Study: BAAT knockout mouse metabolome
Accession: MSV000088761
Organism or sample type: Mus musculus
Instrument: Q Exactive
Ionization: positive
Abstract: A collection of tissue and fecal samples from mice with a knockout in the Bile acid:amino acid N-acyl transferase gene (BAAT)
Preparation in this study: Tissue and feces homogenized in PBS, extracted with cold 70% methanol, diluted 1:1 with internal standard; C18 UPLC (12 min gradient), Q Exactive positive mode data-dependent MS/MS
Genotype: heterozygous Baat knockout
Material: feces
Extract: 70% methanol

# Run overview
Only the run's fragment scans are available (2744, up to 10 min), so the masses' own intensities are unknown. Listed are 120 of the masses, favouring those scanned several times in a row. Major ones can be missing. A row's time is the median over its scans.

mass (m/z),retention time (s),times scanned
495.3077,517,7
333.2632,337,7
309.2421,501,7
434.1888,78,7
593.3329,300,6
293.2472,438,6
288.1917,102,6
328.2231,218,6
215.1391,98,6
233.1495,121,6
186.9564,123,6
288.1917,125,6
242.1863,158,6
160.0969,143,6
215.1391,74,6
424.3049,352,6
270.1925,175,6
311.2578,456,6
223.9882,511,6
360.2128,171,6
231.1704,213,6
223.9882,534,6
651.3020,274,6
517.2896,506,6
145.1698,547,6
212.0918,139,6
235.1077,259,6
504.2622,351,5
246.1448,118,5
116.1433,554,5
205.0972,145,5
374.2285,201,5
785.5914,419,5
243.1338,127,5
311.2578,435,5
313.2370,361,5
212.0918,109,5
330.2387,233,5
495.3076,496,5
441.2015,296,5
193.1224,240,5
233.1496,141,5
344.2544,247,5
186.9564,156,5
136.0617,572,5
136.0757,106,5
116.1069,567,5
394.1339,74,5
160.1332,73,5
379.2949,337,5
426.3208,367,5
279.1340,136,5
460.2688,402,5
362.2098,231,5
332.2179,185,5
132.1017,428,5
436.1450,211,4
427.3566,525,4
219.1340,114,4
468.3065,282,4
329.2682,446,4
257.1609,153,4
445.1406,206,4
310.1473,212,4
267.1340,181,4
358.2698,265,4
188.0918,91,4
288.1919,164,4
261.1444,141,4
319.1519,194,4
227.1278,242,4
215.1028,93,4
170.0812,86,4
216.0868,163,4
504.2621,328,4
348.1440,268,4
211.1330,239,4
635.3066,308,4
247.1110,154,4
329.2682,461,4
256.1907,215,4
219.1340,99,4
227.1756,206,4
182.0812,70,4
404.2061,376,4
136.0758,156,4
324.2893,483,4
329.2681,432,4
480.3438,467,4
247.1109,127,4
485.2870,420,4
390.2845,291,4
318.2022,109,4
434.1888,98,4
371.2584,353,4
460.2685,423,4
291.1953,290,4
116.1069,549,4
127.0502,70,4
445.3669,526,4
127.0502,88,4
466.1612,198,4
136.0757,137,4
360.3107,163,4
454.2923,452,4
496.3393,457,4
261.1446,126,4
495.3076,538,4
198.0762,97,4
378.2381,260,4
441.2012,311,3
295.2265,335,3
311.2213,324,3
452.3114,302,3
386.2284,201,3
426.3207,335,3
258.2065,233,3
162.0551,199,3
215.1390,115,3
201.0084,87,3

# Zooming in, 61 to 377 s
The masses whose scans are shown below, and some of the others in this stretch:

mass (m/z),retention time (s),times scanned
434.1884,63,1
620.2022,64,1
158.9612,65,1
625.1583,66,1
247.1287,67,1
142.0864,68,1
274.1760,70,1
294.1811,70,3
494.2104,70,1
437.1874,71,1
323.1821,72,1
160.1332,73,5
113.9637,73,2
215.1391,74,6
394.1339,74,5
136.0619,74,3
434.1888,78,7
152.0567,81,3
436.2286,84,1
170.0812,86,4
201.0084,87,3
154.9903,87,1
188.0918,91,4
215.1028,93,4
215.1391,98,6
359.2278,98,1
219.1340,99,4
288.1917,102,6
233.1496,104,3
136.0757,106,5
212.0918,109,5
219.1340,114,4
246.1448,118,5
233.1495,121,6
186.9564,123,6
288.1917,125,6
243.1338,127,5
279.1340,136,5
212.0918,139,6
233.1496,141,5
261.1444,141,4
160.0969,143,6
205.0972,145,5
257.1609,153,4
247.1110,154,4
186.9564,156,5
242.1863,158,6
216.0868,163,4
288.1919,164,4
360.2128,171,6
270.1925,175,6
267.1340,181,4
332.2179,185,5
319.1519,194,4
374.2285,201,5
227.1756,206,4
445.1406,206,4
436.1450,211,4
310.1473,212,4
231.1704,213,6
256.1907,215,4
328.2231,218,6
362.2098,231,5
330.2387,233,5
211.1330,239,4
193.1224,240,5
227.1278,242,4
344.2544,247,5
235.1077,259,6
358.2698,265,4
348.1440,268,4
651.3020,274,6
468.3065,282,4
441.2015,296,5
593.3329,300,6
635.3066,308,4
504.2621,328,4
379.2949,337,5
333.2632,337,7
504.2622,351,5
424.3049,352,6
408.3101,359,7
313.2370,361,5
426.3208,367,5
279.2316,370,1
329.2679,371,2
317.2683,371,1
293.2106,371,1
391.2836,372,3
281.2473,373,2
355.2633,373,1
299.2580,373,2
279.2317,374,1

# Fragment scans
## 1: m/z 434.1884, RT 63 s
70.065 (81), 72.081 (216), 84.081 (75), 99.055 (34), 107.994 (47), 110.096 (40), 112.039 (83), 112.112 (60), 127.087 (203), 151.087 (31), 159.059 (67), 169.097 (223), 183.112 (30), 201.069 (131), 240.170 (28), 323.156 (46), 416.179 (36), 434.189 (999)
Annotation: Likely formula C17H31N5O4S2 ([M+H]+, ion C17H32N5O4S2+).
Peak assignments: 70.065 = C4H8N+; 72.081 = C4H10N+; 84.081 = C5H10N+; 99.055 = C4H7N2O+; 107.994 = C2H6NS2+; 110.096 = C7H12N+; 112.039 = C5H6NO2+; 112.112 = C7H14N+; 127.087 = C6H11N2O+; 151.087 = C8H11N2O+; 159.059 = C6H11N2OS+; 169.097 = C8H13N2O2+; 183.112 = C9H15N2O2+; 240.170 = C12H22N3O2+ loss of C5H10N2O2S2; 323.156 = C12H27N4O2S2+ loss of C5H5NO2; 416.179 = C17H30N5O3S2+ loss of H2O; 434.189 = C17H32N5O4S2+ precursor

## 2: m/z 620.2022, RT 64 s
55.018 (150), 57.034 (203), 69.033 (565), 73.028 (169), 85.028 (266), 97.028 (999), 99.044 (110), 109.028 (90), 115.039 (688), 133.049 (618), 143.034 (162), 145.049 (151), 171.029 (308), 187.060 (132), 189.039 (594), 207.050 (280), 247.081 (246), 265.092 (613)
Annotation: Likely formula C22H34O19 ([M+NH4]+, ion C22H38NO19+).
Candidates for C22H34O19 [M+NH4]+, with the chance of each: Ribocitrin, O=C(O)CCC(CC(=O)O)(OC1OC(CO)C(OC2OC(CO)C(O)C2OC2OC(CO)C(O)C2O)C1O)C(=O)O: 43%; O=C(O)CCC(CC(=O)O)(OC1OC(CO)C(OC2OC(CO)C(O)C2O)C1OC1OC(CO)C(O)C1O)C(=O)O: 11%; none of these: 46%
Peak assignments: 55.018 = C3H3O+; 57.034 = C3H5O+; 69.033 = C4H5O+; 73.028 = C3H5O2+; 85.028 = C4H5O2+; 97.028 = C5H5O2+; 99.044 = C5H7O2+; 109.028 = C6H5O2+; 115.039 = C5H7O3+; 133.049 = C5H9O4+; 143.034 = C6H7O4+; 145.049 = C6H9O4+; 171.029 = C7H7O5+; 187.060 = C8H11O5+; 189.039 = C7H9O6+; 207.050 = C7H11O7+; 247.081 = C10H15O7+; 265.092 = C10H17O8+

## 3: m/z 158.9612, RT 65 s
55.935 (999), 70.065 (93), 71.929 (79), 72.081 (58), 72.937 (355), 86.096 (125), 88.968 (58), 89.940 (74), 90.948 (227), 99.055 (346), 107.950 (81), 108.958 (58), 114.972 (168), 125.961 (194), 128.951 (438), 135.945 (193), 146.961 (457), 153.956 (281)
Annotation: Likely inorganic or metal-containing ion.

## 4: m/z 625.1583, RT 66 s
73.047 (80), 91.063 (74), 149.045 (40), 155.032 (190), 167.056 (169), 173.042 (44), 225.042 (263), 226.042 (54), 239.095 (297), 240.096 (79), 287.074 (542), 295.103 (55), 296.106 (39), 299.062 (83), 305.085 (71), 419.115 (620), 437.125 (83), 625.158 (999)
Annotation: Elutes with scan 2, and together they fit one molecule, C22H34O19, as [M+NH4]+ there and [M+Na]+ here. The ion is then C22H34NaO19+.
Candidates for C22H34O19 [M+Na]+, with the chance of each: Ribocitrin, O=C(O)CCC(CC(=O)O)(OC1OC(CO)C(OC2OC(CO)C(O)C2OC2OC(CO)C(O)C2O)C1O)C(=O)O: 50%; none of these: 50%
Peak assignments: 149.045 = C5H9O5+; 155.032 = C5H8NaO4+; 167.056 = C5H11O6+; 173.042 = C5H10NaO5+; 287.074 = C10H16NaO8+; 295.103 = C11H19O9+; 299.062 = C9H15O11+; 305.085 = C10H18NaO9+; 419.115 = C15H24NaO12+; 437.125 = C15H26NaO13+ loss of C7H8O6; 625.158 = C22H34NaO19+ precursor

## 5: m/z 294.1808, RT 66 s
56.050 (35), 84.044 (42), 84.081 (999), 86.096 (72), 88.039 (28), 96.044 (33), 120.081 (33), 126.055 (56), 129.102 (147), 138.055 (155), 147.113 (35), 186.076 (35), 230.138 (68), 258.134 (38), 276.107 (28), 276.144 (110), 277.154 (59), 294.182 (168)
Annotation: [M+H]+ of C15H23N3O3; probably Lysylphenylalanine, NCCCCC(N)C(=O)NC(Cc1ccccc1)C(=O)O or a near isomer.
Peak assignments: 84.044 = C4H6NO+; 84.081 = C5H10N+; 86.096 = C5H12N+; 126.055 = C6H8NO2+ loss of C9H16N2O; 129.102 = C6H13N2O+ loss of C9H11NO2; 138.055 = C7H8NO2+ loss of C8H16N2O; 277.154 = C15H21N2O3+ loss of NH3; 294.182 = C15H24N3O3+ precursor

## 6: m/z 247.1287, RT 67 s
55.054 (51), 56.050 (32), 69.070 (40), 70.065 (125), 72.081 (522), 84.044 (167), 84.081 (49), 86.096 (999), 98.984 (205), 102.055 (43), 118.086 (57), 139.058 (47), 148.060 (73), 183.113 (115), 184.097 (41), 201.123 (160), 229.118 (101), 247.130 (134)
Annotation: Likely formula C10H18N2O5 ([M+H]+, ion C10H19N2O5+). Class: Carboxylic acids and derivatives.
Candidates for C10H18N2O5 [M+H]+, with the chance of each: Ile-Asp, CCC(C)C(N)C(=O)NC(CC(=O)O)C(=O)O: 13%; Leu-Asp, CC(C)CC(N)C(=O)NC(CC(=O)O)C(=O)O: 11%; Asp-Ile, CCC(C)C(NC(=O)C(N)CC(=O)O)C(=O)O: 7%; none of these: 69%
Peak assignments: 55.054 = C4H7+ loss of C6H12N2O5; 70.065 = C4H8N+ loss of C6H11NO5; 72.081 = C4H10N+ loss of C6H9NO5; 84.044 = C4H6NO+ loss of C6H13NO4; 84.081 = C5H10N+ loss of C5H9NO5; 86.096 = C5H12N+ loss of C5H7NO5; 102.055 = C4H8NO2+ loss of C6H11NO3; 118.086 = C5H12NO2+ loss of C5H7NO3; 148.060 = C5H10NO4+ loss of C5H9NO; 183.113 = C9H15N2O2+ loss of CH2O2 + H2O; 184.097 = C9H14NO3+ loss of CH5NO2; 201.123 = C9H17N2O3+ loss of CH2O2; 229.118 = C10H17N2O4+ loss of H2O; 247.130 = C10H19N2O5+ precursor

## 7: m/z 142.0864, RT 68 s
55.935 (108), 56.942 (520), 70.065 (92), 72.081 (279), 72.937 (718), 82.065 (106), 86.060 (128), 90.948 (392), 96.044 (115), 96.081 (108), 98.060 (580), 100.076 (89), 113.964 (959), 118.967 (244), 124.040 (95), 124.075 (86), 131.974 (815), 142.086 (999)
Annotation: Composition C7H12NO2+; not identified further. Much of the strong signal is not assigned to this ion.

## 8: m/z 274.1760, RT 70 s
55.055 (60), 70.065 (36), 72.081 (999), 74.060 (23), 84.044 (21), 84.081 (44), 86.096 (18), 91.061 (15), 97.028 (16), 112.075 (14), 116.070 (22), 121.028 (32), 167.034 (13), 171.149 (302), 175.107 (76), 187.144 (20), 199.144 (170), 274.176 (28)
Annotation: [M+H]+ of C12H23N3O4; a weak lead is Val-Val-Gly, CC(C)C(N)C(=O)NC(C(=O)NCC(=O)O)C(C)C or something close to it.
Peak assignments: 55.055 = C4H7+; 72.081 = C4H10N+; 84.081 = C5H10N+ loss of C7H14N2O4; 171.149 = C9H19N2O+ loss of C3H5NO3; 175.107 = C7H15N2O3+ loss of C5H9NO; 199.144 = C10H19N2O2+ loss of C2H5NO2; 274.176 = C12H24N3O4+ precursor

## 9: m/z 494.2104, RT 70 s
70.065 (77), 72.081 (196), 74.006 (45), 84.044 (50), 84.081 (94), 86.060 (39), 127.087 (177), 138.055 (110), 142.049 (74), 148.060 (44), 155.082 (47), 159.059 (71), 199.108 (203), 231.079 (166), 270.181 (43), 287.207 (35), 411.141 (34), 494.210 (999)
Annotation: By mass alone: 155.082 C7H11N2O2+, 142.049 C6H8NO3+, 138.055 C7H8NO2+, 127.087 C6H11N2O+, 86.060 C4H8NO+, 84.081 C5H10N+, 84.044 C4H6NO+, 72.081 C4H10N+, 70.065 C4H8N+. Ranked ion formulas (unconfirmed): C27H32N3O4S+, score 0.36. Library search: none.

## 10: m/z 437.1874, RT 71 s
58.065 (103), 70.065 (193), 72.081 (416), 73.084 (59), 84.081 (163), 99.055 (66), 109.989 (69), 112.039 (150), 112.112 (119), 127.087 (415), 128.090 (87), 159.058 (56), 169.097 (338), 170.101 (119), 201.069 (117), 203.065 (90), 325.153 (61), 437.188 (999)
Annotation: By mass alone: 169.097 C8H13N2O2+, 127.087 C6H11N2O+, 112.112 C7H14N+, 112.039 C5H6NO2+, 99.055 C4H7N2O+, 84.081 C5H10N+, 72.081 C4H10N+, 70.065 C4H8N+, 58.065 C3H8N+. No formula scored well. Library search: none.

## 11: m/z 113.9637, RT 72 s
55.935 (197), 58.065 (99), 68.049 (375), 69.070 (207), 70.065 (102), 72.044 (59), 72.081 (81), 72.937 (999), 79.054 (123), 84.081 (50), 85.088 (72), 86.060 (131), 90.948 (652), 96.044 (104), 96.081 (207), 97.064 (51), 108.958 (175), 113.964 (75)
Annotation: Reads as iron adduct ion (FeC2H4NO+).

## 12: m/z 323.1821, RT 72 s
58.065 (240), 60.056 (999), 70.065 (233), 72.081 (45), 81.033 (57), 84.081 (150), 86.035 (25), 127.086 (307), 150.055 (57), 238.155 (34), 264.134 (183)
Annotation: Tentative composition C14H23N6O3+.
Peak assignments: 58.065 = C3H8N+; 70.065 = C4H8N+; 72.081 = C4H10N+; 81.033 = C5H5O+; 84.081 = C5H10N+; 127.086 = C6H11N2O+ loss of C8H12N4O2; 150.055 = C8H8NO2+ loss of C6H15N5O; 264.134 = C13H18N3O3+ loss of CH5N3

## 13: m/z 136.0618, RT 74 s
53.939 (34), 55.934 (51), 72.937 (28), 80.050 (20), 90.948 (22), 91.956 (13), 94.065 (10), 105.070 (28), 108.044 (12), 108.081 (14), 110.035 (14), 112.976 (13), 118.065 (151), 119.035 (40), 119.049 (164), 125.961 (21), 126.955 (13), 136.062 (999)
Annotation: Tentative composition C5H6N5+.

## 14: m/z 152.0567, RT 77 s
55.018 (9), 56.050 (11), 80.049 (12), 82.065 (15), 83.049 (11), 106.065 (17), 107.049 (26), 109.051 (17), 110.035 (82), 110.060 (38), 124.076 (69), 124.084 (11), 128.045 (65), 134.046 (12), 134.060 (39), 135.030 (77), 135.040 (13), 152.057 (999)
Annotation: Composition C5H6N5O+; not identified further.

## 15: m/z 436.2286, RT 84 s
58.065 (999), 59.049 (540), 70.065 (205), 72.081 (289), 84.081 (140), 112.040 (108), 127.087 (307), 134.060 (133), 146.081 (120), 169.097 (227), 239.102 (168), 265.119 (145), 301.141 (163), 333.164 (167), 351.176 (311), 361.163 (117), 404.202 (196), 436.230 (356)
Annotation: Likely formula C19H29N7O5 ([M+H]+, ion C19H30N7O5+). This scan alone may not settle the call.
Peak assignments: 58.065 = C3H8N+; 59.049 = C3H7O+; 70.065 = C4H8N+; 72.081 = C4H10N+; 84.081 = C5H10N+; 112.040 = C5H6NO2+; 127.087 = C6H11N2O+; 134.060 = C8H8NO+; 146.081 = C6H12NO3+; 169.097 = C8H13N2O2+; 239.102 = C11H15N2O4+ loss of C8H15N5O; 265.119 = C13H17N2O4+ loss of C6H13N5O; 301.141 = C14H17N6O2+ loss of C5H13NO3; 436.230 = C19H30N7O5+ precursor

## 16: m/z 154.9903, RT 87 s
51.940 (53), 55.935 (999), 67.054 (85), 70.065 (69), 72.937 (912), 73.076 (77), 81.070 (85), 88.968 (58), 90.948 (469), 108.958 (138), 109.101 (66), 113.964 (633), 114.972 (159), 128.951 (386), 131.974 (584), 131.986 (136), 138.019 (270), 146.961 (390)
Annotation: Likely inorganic or metal-containing ion.

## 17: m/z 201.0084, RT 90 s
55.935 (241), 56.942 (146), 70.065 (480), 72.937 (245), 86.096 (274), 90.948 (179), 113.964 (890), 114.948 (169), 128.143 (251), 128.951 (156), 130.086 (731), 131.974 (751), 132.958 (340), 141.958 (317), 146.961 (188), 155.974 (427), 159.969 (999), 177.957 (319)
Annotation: Likely inorganic or metal-containing ion.

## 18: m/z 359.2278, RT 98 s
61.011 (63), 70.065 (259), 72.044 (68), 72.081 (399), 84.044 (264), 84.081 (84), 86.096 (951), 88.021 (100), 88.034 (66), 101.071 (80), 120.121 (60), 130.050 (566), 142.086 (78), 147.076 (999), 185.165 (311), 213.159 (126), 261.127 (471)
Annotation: Likely formula C16H30N4O5 ([M+H]+, ion C16H31N4O5+). Class: Polypeptides.
Candidates for C16H30N4O5 [M+H]+, with the chance of each: Val-Leu-Gln, CC(C)CC(NC(=O)C(N)C(C)C)C(=O)NC(CCC(N)=O)C(=O)O: 21%; Val-Ile-Gln, CCC(C)C(NC(=O)C(N)C(C)C)C(=O)NC(CCC(N)=O)C(=O)O: 12%; none of these: 67%
Peak assignments: 70.065 = C4H8N+; 72.044 = C3H6NO+; 72.081 = C4H10N+; 84.044 = C4H6NO+; 84.081 = C5H10N+; 86.096 = C5H12N+; 101.071 = C4H9N2O+; 130.050 = C5H8NO3+; 142.086 = C7H12NO2+; 147.076 = C5H11N2O3+; 185.165 = C10H21N2O+ loss of C6H10N2O4; 213.159 = C11H21N2O2+ loss of C5H10N2O3

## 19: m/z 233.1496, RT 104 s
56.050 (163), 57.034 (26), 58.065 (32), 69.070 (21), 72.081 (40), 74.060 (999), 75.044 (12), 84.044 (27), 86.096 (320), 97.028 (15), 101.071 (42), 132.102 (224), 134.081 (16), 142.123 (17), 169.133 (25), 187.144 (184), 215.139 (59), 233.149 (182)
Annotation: Likely formula C10H20N2O4 ([M+H]+, ion C10H21N2O4+).
Peak assignments: 56.050 = C3H6N+ loss of C7H15NO4; 72.081 = C4H10N+ loss of C6H11NO4; 74.060 = C3H8NO+ loss of C7H13NO3; 86.096 = C5H12N+ loss of C5H9NO4; 101.071 = C4H9N2O+ loss of C6H12O3; 132.102 = C6H14NO2+ loss of C4H7NO2; 187.144 = C9H19N2O2+ loss of CH2O2; 215.139 = C10H19N2O3+ loss of H2O; 233.149 = C10H21N2O4+ precursor

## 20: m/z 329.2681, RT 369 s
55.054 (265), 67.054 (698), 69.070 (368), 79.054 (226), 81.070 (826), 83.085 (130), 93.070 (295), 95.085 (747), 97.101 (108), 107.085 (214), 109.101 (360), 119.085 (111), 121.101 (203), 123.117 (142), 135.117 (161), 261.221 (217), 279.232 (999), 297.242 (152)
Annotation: Likely formula C19H36O4 ([M+H]+, ion C19H37O4+).
Peak assignments: 55.054 = C4H7+; 67.054 = C5H7+; 69.070 = C5H9+; 79.054 = C6H7+; 81.070 = C6H9+; 83.085 = C6H11+; 93.070 = C7H9+; 95.085 = C7H11+; 97.101 = C7H13+; 107.085 = C8H11+; 109.101 = C8H13+; 119.085 = C9H11+; 121.101 = C9H13+; 123.117 = C9H15+; 135.117 = C10H15+; 261.221 = C18H29O+; 279.232 = C18H31O2+; 297.242 = C18H33O3+ loss of CH4O

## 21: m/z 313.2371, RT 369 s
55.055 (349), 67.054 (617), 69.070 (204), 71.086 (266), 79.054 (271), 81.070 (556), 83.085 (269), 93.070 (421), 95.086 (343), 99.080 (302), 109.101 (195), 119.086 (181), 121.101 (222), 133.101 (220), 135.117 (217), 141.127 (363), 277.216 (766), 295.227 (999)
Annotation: Level 3: related to the [M+H-H2O]+ ion of 8-hydroxy-8-(3-octyloxiran-2-yl)octanoic acid, CCCCCCCCC1OC1C(O)CCCCCCC(=O)O, with +O (+15.9949 Da). That gives C18H33O4+. Reads as an extra oxygen (hydroxylated or oxidized form). The formula is firmer than the structure.
Peak assignments: 55.055 = C4H7+; 67.054 = C5H7+; 69.070 = C5H9+; 71.086 = C5H11+; 79.054 = C6H7+; 81.070 = C6H9+; 83.085 = C6H11+; 93.070 = C7H9+; 95.086 = C7H11+; 99.080 = C6H11O+; 109.101 = C8H13+; 119.086 = C9H11+; 121.101 = C9H13+ loss of C9H20O4; 135.117 = C10H15+ loss of C8H18O4; 141.127 = C9H17O+ loss of C9H16O3; 277.216 = C18H29O2+ loss of 2 H2O; 295.227 = C18H31O3+ loss of H2O

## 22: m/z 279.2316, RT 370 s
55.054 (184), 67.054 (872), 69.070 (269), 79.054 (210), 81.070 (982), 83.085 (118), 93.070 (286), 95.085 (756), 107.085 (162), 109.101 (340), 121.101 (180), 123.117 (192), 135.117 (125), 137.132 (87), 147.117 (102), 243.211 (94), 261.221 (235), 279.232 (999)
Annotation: Composition C18H31O2+; not identified further. Possibly formed in the source.
Peak assignments: 55.054 = C4H7+; 67.054 = C5H7+; 69.070 = C5H9+; 79.054 = C6H7+; 81.070 = C6H9+ loss of C12H22O2; 83.085 = C6H11+ loss of C12H20O2; 93.070 = C7H9+ loss of C11H22O2; 95.085 = C7H11+ loss of C11H20O2; 107.085 = C8H11+ loss of C10H20O2; 109.101 = C8H13+ loss of C10H18O2; 121.101 = C9H13+ loss of C9H18O2; 123.117 = C9H15+ loss of C9H16O2; 135.117 = C10H15+ loss of C8H16O2; 137.132 = C10H17+ loss of C8H14O2; 147.117 = C11H15+ loss of C7H16O2; 243.211 = C18H27+ loss of 2 H2O; 261.221 = C18H29O+ loss of H2O; 279.232 = C18H31O2+ precursor

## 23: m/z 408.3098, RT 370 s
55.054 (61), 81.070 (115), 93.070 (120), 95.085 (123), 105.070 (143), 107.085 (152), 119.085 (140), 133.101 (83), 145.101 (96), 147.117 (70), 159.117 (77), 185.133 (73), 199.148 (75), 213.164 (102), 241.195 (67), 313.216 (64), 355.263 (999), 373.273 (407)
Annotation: Composition C24H42NO4+; not identified further.
Candidates for C24H38O4 [M+NH4]+, with the chance of each: Apocholic acid, CC(CCC(=O)O)C1CCC2=C3CCC4CC(O)CCC4(C)C3CC(O)C21C: 37%; 7alpha-hydroxy-3-oxo-5beta-cholan-24-oate, CC(CCC(=O)O)C1CCC2C3C(O)CC4CC(=O)CCC4(C)C3CCC12C: 7%; none of these: 56%
Peak assignments: 55.054 = C4H7+; 81.070 = C6H9+; 93.070 = C7H9+; 95.085 = C7H11+; 105.070 = C8H9+; 107.085 = C8H11+; 119.085 = C9H11+; 133.101 = C10H13+; 145.101 = C11H13+; 147.117 = C11H15+; 159.117 = C12H15+; 185.133 = C14H17+; 199.148 = C15H19+; 213.164 = C16H21+; 313.216 = C21H29O2+; 355.263 = C24H35O2+ loss of 2 H2O + NH3; 373.273 = C24H37O3+ loss of H2O + NH3

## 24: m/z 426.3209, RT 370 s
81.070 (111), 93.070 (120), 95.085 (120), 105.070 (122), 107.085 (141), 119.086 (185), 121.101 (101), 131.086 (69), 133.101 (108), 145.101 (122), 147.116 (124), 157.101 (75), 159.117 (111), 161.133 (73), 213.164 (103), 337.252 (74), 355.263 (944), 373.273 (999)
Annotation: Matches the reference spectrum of cholic acid. Formula C24H40O5, ion [M+NH4]+, structure C(CC(C)C1CCC2C3C(O)CC4CC(O)CCC4(C)C3CC(O)C12C)C(=O)O.
Peak assignments: 81.070 = C6H9+; 93.070 = C7H9+; 95.085 = C7H11+; 105.070 = C8H9+; 107.085 = C8H11+; 119.086 = C9H11+; 121.101 = C9H13+; 131.086 = C10H11+; 133.101 = C10H13+; 145.101 = C11H13+; 147.116 = C11H15+; 157.101 = C12H13+; 159.117 = C12H15+; 161.133 = C12H17+; 213.164 = C16H21+; 337.252 = C24H33O+; 355.263 = C24H35O2+; 373.273 = C24H37O3+ loss of 2 H2O + NH3

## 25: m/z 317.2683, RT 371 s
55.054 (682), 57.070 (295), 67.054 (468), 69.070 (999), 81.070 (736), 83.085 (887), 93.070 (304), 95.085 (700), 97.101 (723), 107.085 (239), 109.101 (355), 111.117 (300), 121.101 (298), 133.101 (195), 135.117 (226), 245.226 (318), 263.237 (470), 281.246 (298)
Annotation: Tentative: 9,10-Dihydroxystearic acid (C18H36O4, [M+H]+), CCCCCCCCC(O)C(O)CCCCCCCC(=O)O, or a close isomer. Chain isomers are possible.
Peak assignments: 55.054 = C4H7+; 57.070 = C4H9+; 67.054 = C5H7+; 69.070 = C5H9+; 81.070 = C6H9+; 83.085 = C6H11+; 95.085 = C7H11+; 97.101 = C7H13+; 109.101 = C8H13+; 263.237 = C18H31O+ loss of 3 H2O

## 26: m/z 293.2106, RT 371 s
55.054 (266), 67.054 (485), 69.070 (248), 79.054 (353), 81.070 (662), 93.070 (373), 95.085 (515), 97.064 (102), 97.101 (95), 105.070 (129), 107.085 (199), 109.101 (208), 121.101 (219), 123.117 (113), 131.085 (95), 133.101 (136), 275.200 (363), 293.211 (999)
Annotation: Composition C18H29O3+; not identified further.
Peak assignments: 55.054 = C4H7+; 67.054 = C5H7+; 69.070 = C5H9+; 79.054 = C6H7+; 81.070 = C6H9+; 93.070 = C7H9+; 95.085 = C7H11+ loss of C11H18O3; 97.064 = C6H9O+ loss of C12H20O2; 97.101 = C7H13+ loss of C11H16O3; 105.070 = C8H9+ loss of C10H20O3; 107.085 = C8H11+ loss of C10H18O3; 109.101 = C8H13+ loss of C10H16O3; 121.101 = C9H13+ loss of C9H16O3; 123.117 = C9H15+ loss of C9H14O3; 131.085 = C10H11+ loss of C8H18O3; 133.101 = C10H13+ loss of C8H16O3; 275.200 = C18H27O2+ loss of H2O; 293.211 = C18H29O3+ precursor

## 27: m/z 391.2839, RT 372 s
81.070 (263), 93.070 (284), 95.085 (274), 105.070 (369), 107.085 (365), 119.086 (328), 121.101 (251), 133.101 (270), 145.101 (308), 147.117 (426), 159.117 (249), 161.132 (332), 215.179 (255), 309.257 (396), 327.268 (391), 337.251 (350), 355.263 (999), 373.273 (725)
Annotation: Composition C24H39O4+; not identified further.
Peak assignments: 81.070 = C6H9+; 93.070 = C7H9+; 95.085 = C7H11+; 105.070 = C8H9+; 107.085 = C8H11+; 119.086 = C9H11+; 121.101 = C9H13+; 133.101 = C10H13+; 145.101 = C11H13+; 147.117 = C11H15+; 159.117 = C12H15+; 161.132 = C12H17+; 215.179 = C16H23+ loss of C8H16O4; 309.257 = C23H33+; 327.268 = C23H35O+ loss of CH2O2 + H2O; 337.251 = C24H33O+ loss of 3 H2O; 355.263 = C24H35O2+ loss of 2 H2O; 373.273 = C24H37O3+ loss of H2O

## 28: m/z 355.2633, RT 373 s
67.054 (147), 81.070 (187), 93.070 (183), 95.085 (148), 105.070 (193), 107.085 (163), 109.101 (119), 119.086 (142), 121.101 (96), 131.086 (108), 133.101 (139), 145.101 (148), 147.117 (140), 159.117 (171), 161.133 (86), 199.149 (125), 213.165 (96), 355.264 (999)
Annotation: The ion is best explained as C24H35O2+.
Peak assignments: 67.054 = C5H7+; 81.070 = C6H9+; 93.070 = C7H9+; 95.085 = C7H11+; 105.070 = C8H9+; 107.085 = C8H11+; 109.101 = C8H13+; 119.086 = C9H11+; 121.101 = C9H13+; 131.086 = C10H11+; 133.101 = C10H13+; 145.101 = C11H13+; 147.117 = C11H15+; 159.117 = C12H15+ loss of C12H20O2; 161.133 = C12H17+ loss of C12H18O2; 355.264 = C24H35O2+ precursor

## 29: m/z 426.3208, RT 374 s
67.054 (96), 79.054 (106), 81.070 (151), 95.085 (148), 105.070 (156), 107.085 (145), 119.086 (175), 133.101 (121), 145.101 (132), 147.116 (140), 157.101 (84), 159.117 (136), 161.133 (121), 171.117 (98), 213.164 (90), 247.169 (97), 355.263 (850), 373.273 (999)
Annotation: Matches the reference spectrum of cholic acid. Formula C24H40O5, ion [M+NH4]+, structure CC(CCC(=O)O)C1CCC2C3C(O)CC4CC(O)CCC4(C)C3CC(O)C12C.
Peak assignments: 67.054 = C5H7+; 79.054 = C6H7+; 81.070 = C6H9+; 95.085 = C7H11+; 105.070 = C8H9+; 107.085 = C8H11+; 119.086 = C9H11+; 133.101 = C10H13+; 145.101 = C11H13+; 147.116 = C11H15+; 157.101 = C12H13+; 159.117 = C12H15+; 161.133 = C12H17+; 171.117 = C13H15+; 213.164 = C16H21+; 355.263 = C24H35O2+; 373.273 = C24H37O3+ loss of 2 H2O + NH3

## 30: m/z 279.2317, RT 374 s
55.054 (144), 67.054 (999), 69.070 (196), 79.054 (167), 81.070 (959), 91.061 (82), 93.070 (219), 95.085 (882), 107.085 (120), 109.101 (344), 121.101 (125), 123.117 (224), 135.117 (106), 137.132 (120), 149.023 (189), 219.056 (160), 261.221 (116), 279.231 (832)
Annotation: Composition C18H31O2+; not identified further. Class: Fatty Acyls.
Peak assignments: 55.054 = C4H7+; 67.054 = C5H7+; 69.070 = C5H9+; 79.054 = C6H7+; 81.070 = C6H9+ loss of C12H22O2; 93.070 = C7H9+ loss of C11H22O2; 95.085 = C7H11+ loss of C11H20O2; 107.085 = C8H11+ loss of C10H20O2; 109.101 = C8H13+ loss of C10H18O2; 121.101 = C9H13+ loss of C9H18O2; 123.117 = C9H15+ loss of C9H16O2; 135.117 = C10H15+ loss of C8H16O2; 137.132 = C10H17+ loss of C8H14O2; 261.221 = C18H29O+ loss of H2O; 279.231 = C18H31O2+ precursor

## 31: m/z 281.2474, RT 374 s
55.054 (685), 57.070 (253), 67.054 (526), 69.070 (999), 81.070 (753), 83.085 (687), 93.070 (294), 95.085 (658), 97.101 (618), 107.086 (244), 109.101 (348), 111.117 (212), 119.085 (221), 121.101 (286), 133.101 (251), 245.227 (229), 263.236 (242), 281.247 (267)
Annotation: Appears at about the same time as scan 25, and the two masses fit one molecule, C18H36O4, as [M+H]+ there and [M+H-2H2O]+ here. So this ion is probably C18H33O2+.
Peak assignments: 55.054 = C4H7+; 57.070 = C4H9+; 67.054 = C5H7+; 69.070 = C5H9+; 81.070 = C6H9+; 83.085 = C6H11+ loss of C12H22O2; 93.070 = C7H9+ loss of C11H24O2; 95.085 = C7H11+ loss of C11H22O2; 97.101 = C7H13+ loss of C11H20O2; 107.086 = C8H11+ loss of C10H22O2; 109.101 = C8H13+ loss of C10H20O2; 111.117 = C8H15+ loss of C10H18O2; 119.085 = C9H11+; 121.101 = C9H13+ loss of C9H20O2; 133.101 = C10H13+; 245.227 = C18H29+ loss of 2 H2O; 263.236 = C18H31O+ loss of H2O; 281.247 = C18H33O2+ precursor

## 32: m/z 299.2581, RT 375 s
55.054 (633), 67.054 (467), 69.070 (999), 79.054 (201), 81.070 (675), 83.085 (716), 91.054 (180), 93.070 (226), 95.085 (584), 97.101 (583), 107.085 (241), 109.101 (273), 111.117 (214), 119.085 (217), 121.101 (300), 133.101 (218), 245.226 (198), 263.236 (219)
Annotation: Appears at about the same time as scan 25, and together they fit one molecule, C18H36O4, as [M+H]+ there and [M+H-H2O]+ here. The ion is then C18H35O3+.
Peak assignments: 55.054 = C4H7+; 67.054 = C5H7+; 69.070 = C5H9+; 79.054 = C6H7+; 81.070 = C6H9+; 83.085 = C6H11+; 91.054 = C7H7+; 93.070 = C7H9+; 95.085 = C7H11+; 97.101 = C7H13+; 107.085 = C8H11+; 109.101 = C8H13+ loss of C10H22O3; 111.117 = C8H15+ loss of C10H20O3; 119.085 = C9H11+; 121.101 = C9H13+; 133.101 = C10H13+; 245.226 = C18H29+ loss of 3 H2O; 263.236 = C18H31O+ loss of 2 H2O

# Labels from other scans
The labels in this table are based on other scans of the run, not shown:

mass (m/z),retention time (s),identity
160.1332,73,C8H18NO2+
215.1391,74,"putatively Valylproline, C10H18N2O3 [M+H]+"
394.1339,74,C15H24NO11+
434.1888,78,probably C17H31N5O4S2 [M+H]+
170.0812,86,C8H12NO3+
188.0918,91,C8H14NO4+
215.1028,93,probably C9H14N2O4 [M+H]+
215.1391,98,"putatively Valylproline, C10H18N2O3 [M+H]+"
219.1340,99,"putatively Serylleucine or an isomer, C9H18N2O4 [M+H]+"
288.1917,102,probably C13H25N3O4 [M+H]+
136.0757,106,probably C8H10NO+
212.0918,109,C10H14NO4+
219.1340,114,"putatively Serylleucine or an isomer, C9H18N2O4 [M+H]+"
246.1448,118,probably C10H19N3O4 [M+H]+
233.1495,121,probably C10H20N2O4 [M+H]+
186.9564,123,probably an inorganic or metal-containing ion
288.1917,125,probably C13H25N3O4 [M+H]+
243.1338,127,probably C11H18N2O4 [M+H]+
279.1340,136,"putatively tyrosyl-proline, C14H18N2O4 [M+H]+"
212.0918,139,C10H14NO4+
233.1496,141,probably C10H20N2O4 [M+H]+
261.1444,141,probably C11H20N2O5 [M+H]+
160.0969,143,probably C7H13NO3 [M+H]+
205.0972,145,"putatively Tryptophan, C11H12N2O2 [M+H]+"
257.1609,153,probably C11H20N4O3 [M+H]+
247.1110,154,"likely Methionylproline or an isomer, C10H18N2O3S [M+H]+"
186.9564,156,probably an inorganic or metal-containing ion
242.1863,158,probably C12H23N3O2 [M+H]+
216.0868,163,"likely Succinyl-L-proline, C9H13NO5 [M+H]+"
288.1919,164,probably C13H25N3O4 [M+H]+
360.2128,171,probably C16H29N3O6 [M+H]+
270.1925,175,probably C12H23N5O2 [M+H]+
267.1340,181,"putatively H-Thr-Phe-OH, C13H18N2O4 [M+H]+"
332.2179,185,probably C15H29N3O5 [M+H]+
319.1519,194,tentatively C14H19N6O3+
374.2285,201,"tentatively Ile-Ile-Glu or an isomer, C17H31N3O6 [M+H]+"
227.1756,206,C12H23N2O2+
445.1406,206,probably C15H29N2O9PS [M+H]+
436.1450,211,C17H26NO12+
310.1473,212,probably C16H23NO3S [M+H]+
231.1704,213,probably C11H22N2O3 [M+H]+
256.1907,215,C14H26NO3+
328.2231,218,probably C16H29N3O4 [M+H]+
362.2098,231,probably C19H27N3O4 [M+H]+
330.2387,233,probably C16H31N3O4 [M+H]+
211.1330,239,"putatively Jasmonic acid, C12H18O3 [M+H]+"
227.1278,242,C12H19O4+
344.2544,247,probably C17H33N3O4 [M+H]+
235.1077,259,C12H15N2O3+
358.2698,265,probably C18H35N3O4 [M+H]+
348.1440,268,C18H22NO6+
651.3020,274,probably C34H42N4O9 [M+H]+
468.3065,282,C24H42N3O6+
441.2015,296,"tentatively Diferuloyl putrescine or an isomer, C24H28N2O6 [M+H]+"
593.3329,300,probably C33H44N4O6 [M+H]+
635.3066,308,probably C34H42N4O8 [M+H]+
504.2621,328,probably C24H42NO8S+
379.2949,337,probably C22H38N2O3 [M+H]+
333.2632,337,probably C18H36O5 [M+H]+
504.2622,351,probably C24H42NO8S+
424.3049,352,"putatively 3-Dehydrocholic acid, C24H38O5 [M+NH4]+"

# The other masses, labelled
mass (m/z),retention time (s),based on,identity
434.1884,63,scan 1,probably C17H31N5O4S2 [M+H]+
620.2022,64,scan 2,probably C22H34O19 [M+NH4]+
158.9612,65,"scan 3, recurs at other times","probably an inorganic or metal-containing ion (perhaps background, or a peak's tail)"
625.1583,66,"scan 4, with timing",probably [M+Na]+ of the molecule that gives 620.2022 (C22H34O19)
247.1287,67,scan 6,probably C10H18N2O5 [M+H]+
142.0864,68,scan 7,probably C7H12NO2+ (the spectrum may be mixed)
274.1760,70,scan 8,"tentatively Val-Val-Gly or an isomer, C12H23N3O4 [M+H]+"
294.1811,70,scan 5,"likely Lysylphenylalanine or an isomer, C15H23N3O3 [M+H]+"
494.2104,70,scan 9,no label
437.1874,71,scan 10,no label
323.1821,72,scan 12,tentatively C14H23N6O3+
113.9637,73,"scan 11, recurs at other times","probably an iron adduct ion (perhaps background, or a peak's tail)"
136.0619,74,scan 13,tentatively C5H6N5+
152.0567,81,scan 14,probably C5H6N5O+
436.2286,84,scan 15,probably C19H29N7O5 [M+H]+
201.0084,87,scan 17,probably an inorganic or metal-containing ion
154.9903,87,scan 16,probably an inorganic or metal-containing ion
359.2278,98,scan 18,probably C16H30N4O5 [M+H]+
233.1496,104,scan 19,probably C10H20N2O4 [M+H]+
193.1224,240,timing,probably [M+H-H2O]+ of the molecule that gives 211.1330 (putatively Jasmonic acid)
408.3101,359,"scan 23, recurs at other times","C24H42NO4+ (perhaps background, or a peak's tail)"
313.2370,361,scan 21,C18H33O4+
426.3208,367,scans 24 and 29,"putatively cholic acid, C24H40O5 [M+NH4]+"
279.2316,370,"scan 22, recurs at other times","C18H31O2+ (perhaps background, or a peak's tail)"
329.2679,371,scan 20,probably C19H36O4 [M+H]+
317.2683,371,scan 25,"tentatively 9,10-Dihydroxystearic acid or an isomer, C18H36O4 [M+H]+"
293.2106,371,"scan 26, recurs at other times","C18H29O3+ (perhaps background, or a peak's tail)"
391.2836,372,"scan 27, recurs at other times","C24H39O4+ (perhaps background, or a peak's tail)"
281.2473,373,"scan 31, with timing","probably [M+H-2H2O]+ of the molecule that gives 317.2683 (tentatively 9,10-Dihydroxystearic acid or an isomer)"
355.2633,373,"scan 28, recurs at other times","C24H35O2+ (perhaps background, or a peak's tail)"
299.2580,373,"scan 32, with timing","probably [M+H-H2O]+ of the molecule that gives 317.2683 (tentatively 9,10-Dihydroxystearic acid or an isomer)"
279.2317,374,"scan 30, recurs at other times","C18H31O2+ (perhaps background, or a peak's tail)"

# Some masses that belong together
- At 64 s, 2 masses probably come from one molecule, C22H34O19: 620.2022 [M+NH4]+ and 625.1583 [M+Na]+.
- At 239 s, 2 masses probably come from one molecule, putatively Jasmonic acid (C12H18O3): 211.1330 [M+H]+ and 193.1224 [M+H-H2O]+.
- At 371 s, 3 masses probably come from one molecule, tentatively 9,10-Dihydroxystearic acid or an isomer (C18H36O4): 317.2683 [M+H]+, 299.2580 [M+H-H2O]+ and 281.2473 [M+H-2H2O]+.